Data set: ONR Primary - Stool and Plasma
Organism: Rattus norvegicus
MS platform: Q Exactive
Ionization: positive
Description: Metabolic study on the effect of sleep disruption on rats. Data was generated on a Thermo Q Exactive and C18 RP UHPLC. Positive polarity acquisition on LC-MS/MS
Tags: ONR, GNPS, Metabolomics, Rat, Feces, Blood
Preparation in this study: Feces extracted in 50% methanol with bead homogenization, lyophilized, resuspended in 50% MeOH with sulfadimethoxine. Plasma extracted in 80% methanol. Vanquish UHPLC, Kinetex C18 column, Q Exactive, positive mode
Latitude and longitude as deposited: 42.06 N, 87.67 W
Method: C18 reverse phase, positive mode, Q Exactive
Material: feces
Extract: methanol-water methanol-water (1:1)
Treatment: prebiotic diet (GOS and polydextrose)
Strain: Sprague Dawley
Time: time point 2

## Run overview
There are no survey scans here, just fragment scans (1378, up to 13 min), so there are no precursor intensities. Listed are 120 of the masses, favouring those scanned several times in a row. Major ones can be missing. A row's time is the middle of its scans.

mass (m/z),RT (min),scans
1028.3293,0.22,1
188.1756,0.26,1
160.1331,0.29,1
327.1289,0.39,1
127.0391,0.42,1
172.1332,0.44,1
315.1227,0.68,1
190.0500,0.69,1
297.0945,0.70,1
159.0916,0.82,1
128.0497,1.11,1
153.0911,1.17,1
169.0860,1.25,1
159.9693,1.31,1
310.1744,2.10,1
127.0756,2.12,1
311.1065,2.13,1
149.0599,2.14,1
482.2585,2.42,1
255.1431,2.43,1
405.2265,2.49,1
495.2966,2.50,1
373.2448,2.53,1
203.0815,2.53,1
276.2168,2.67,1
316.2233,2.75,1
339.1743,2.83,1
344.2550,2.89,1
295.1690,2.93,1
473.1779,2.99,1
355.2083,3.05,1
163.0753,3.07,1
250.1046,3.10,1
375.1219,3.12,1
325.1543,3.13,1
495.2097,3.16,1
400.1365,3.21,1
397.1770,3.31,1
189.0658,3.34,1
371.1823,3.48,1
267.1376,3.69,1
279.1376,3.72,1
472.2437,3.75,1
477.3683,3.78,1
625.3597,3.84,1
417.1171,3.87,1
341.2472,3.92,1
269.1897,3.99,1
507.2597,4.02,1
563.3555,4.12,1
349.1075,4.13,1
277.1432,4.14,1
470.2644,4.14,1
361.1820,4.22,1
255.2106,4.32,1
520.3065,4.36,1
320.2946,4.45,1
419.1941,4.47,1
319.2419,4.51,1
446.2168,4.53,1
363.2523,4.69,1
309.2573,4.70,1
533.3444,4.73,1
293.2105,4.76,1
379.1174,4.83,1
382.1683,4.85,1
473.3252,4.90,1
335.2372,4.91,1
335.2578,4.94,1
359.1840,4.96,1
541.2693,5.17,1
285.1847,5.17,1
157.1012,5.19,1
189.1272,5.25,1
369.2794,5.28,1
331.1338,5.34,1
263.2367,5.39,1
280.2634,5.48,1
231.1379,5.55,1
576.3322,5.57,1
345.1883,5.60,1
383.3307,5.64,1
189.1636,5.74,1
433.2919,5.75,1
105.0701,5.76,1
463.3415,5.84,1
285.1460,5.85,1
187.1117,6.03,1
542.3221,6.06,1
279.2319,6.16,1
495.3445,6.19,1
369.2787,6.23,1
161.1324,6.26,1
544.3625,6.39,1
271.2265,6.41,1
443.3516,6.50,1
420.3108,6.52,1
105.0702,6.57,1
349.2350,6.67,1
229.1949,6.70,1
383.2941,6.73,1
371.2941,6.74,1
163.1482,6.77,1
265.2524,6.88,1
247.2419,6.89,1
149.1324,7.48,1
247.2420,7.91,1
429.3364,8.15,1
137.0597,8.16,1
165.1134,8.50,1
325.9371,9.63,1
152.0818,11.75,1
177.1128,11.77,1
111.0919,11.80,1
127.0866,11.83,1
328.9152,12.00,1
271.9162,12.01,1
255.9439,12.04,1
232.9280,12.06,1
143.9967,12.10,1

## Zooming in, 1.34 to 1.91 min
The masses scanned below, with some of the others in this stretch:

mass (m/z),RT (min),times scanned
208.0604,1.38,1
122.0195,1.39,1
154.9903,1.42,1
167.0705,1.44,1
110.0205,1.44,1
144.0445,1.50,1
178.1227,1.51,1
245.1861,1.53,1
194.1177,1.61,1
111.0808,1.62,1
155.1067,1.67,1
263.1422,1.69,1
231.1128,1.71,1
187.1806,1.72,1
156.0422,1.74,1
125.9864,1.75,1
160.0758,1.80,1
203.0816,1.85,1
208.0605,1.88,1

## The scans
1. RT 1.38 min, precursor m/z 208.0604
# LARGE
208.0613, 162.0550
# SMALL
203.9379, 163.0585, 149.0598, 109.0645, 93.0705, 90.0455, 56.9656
Ion C10H10NO4+, likely [M+H]+ of C10H9NO4; structure open.
Peak formulas, by exact mass: m/z 93.0705 C7H9+; m/z 109.0645 C7H9O+; m/z 149.0598 C9H9O2+; m/z 162.0550 C9H8NO2+; m/z 208.0613 C10H10NO4+ precursor

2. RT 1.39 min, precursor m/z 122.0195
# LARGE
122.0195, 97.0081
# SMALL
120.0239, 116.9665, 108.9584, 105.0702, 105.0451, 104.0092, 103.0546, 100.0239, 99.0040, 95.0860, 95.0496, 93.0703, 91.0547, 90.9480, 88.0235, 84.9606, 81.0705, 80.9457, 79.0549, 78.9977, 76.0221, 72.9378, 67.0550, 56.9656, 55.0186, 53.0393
Unknown.

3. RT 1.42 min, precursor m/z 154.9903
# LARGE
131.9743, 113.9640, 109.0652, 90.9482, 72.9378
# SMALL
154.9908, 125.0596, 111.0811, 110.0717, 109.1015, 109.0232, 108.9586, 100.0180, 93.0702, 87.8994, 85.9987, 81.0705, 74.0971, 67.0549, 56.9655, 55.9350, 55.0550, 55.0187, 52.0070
Likely inorganic or metal-containing ion.

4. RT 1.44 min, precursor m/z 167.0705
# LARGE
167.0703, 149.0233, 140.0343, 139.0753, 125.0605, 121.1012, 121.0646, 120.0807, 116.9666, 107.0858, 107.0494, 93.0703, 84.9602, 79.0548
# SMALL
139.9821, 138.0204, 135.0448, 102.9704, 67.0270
Precursor loses CO to 139.0753, C2H2O to 125.0605, CH2O2 to 121.0646, C2H2O3 to 93.0703. Small ions: 125.0605 C7H9O2+, 121.0646 C8H9O+, 107.0858 C8H11+, 107.0494 C7H7O+, 93.0703 C7H9+, 79.0548 C6H7+.

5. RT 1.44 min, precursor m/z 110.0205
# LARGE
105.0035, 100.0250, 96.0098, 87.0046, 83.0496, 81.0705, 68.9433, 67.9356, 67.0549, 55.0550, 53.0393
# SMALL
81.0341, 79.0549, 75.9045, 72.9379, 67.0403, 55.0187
Likely inorganic or metal-containing ion. This scan alone may not settle the call.

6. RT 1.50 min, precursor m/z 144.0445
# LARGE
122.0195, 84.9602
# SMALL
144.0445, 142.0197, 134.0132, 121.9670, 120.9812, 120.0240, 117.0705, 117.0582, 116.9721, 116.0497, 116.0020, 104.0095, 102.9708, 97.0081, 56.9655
Best ion formula, uncertain: C9H6NO+. This scan alone may not settle the call. Some main peaks are unassigned, so the spectrum may be mixed.

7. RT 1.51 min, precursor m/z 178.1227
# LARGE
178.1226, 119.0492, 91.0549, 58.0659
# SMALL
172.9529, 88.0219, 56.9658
Composition C11H16NO+; not identified further.
Peak formulas, by exact mass: m/z 58.0659 C3H8N+; m/z 91.0549 C7H7+; m/z 119.0492 C8H7O+; m/z 178.1226 C11H16NO+ precursor
Ranked candidates for C11H16NO [M]+: (3-formylphenyl)methyl-trimethylazanium, C[N+](C)(C)Cc1cccc(C=O)c1 0.34; (2-formylphenyl)methyl-trimethylazanium, C[N+](C)(C)Cc1ccccc1C=O 0.27; trimethyl(phenacyl)azanium, C[N+](C)(C)CC(=O)c1ccccc1 0.16; (4-formylphenyl)methyl-trimethylazanium, C[N+](C)(C)Cc1ccc(C=O)cc1 0.04; not listed 0.19

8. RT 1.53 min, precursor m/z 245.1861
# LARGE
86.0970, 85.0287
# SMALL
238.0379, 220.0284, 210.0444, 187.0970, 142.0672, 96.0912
[M+H]+ of C12H24N2O3; a weak lead is H-Leu-Ile-OH, CCC(C)C(NC(=O)C(N)CC(C)C)C(=O)O or something close to it. Class: Carboxylic acids and derivatives. This scan alone may not settle the call.
Peak formulas, by exact mass: m/z 85.0287 C4H5O2+; m/z 86.0970 C5H12N+

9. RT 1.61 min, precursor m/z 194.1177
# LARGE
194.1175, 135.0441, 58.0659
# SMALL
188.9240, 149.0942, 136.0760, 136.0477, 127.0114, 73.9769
[M]+ of C11H16NO2; best candidate, uncertain: (4-carboxyphenyl)methyl-trimethylazanium, C[N+](C)(C)Cc1ccc(C(=O)O)cc1.
Peak formulas, by exact mass: m/z 58.0659 C3H8N+; m/z 135.0441 C8H7O2+; m/z 194.1175 C11H16NO2+ precursor
Ranked candidates for C11H16NO2 [M]+: (4-carboxyphenyl)methyl-trimethylazanium, C[N+](C)(C)Cc1ccc(C(=O)O)cc1 0.56; (3-carboxyphenyl)methyl-trimethylazanium, C[N+](C)(C)Cc1cccc(C(=O)O)c1 0.06; not listed 0.38

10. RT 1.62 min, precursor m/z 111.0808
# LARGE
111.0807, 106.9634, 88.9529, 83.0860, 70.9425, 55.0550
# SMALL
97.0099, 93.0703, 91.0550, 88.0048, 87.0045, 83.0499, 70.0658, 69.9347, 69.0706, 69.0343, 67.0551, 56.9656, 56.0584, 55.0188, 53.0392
Composition C7H11O+; not identified further.

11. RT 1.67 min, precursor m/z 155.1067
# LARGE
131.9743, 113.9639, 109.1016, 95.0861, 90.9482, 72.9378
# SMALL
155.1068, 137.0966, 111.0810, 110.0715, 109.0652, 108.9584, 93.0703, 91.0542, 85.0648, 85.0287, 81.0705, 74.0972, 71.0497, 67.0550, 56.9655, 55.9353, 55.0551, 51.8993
Ion C9H15O2+, likely [M+H]+ of C9H14O2; structure open. Some main peaks are unassigned, so the spectrum may be mixed.

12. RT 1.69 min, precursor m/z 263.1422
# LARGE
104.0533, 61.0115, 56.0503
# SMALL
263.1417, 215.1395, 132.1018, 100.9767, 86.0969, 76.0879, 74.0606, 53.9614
Ion C11H23N2O3S+, likely [M+H]+ of C11H22N2O3S; structure open. Class: Carboxylic acids and derivatives.
Peak formulas, by exact mass: m/z 56.0503 C3H6N+; m/z 61.0115 C2H5S+; m/z 74.0606 C3H8NO+; m/z 86.0969 C5H12N+; m/z 104.0533 C4H10NS+; m/z 132.1018 C6H14NO2+; m/z 215.1395 C10H19N2O3+; m/z 263.1417 C11H23N2O3S+ precursor

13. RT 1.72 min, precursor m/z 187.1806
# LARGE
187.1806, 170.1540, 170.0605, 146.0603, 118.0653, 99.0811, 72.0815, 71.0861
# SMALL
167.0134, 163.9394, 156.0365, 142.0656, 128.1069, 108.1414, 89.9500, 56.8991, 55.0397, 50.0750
Best ion formula, uncertain: C10H23N2O+. The call may need more than this one scan.
Peak formulas, by exact mass: m/z 71.0861 C5H11+; m/z 72.0815 C4H10N+; m/z 99.0811 C6H11O+; m/z 128.1069 C7H14NO+; m/z 170.1540 C10H20NO+; m/z 187.1806 C10H23N2O+ precursor
Ranked candidates for C10H22N2O [M+H]+: putrescine-C6:0, CCCCCC(=O)NCCCCN (in silico) 0.11; not listed 0.89

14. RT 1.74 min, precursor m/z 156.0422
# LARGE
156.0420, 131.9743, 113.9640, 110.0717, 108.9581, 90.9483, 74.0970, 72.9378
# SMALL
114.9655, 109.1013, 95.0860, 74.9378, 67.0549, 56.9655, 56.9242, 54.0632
Not annotated.

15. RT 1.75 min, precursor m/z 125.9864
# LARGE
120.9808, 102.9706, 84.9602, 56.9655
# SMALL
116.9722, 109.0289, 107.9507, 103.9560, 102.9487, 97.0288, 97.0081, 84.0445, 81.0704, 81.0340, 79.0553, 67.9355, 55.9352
Probably not a sample metabolite as such: calcium adduct ion, CaC3H4NO2+.

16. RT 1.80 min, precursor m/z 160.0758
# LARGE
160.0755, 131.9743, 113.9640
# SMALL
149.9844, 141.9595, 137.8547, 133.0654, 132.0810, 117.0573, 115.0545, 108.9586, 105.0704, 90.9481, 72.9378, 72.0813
Composition C10H10NO+; not identified further.

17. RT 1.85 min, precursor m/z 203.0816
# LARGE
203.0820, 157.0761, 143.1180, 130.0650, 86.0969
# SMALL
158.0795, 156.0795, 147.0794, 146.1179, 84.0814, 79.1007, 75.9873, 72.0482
Ion C11H11N2O2+, likely [M+H]+ of C11H10N2O2; structure open.
Peak formulas, by exact mass: m/z 130.0650 C9H8N+; m/z 157.0761 C10H9N2+; m/z 203.0820 C11H11N2O2+ precursor

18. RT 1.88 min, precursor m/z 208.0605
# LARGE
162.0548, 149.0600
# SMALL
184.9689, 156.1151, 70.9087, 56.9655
Ion C10H10NO4+, likely [M+H]+ of C10H9NO4; structure open.
Peak formulas, by exact mass: m/z 149.0600 C9H9O2+; m/z 162.0548 C9H8NO2+

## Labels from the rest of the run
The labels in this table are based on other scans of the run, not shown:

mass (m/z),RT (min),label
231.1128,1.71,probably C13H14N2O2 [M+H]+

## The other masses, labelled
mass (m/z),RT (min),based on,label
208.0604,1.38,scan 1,probably C10H9NO4 [M+H]+
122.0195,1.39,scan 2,no label
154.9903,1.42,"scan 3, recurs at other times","probably an inorganic or metal-containing ion (perhaps background, or a peak's tail)"
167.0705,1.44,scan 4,no label
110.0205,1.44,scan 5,probably an inorganic or metal-containing ion
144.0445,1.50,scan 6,tentatively C9H6NO+ (the spectrum may be mixed)
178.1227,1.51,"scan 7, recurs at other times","C11H16NO+ (perhaps background, or a peak's tail)"
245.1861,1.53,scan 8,"tentatively H-Leu-Ile-OH or an isomer, C12H24N2O3 [M+H]+"
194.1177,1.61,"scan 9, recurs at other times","tentatively (4-carboxyphenyl)methyl-trimethylazanium, C11H16NO2 [M]+, usually a lab contaminant (perhaps background, or a peak's tail)"
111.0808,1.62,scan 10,probably C7H11O+
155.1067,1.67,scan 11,probably C9H14O2 [M+H]+ (the spectrum may be mixed)
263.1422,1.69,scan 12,probably C11H22N2O3S [M+H]+
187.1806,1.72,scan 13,tentatively C10H23N2O+
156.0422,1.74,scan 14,no label
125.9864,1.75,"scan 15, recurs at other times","probably a calcium adduct ion (perhaps background, or a peak's tail)"
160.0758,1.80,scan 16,probably C10H10NO+
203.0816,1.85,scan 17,probably C11H10N2O2 [M+H]+
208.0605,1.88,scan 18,probably C10H9NO4 [M+H]+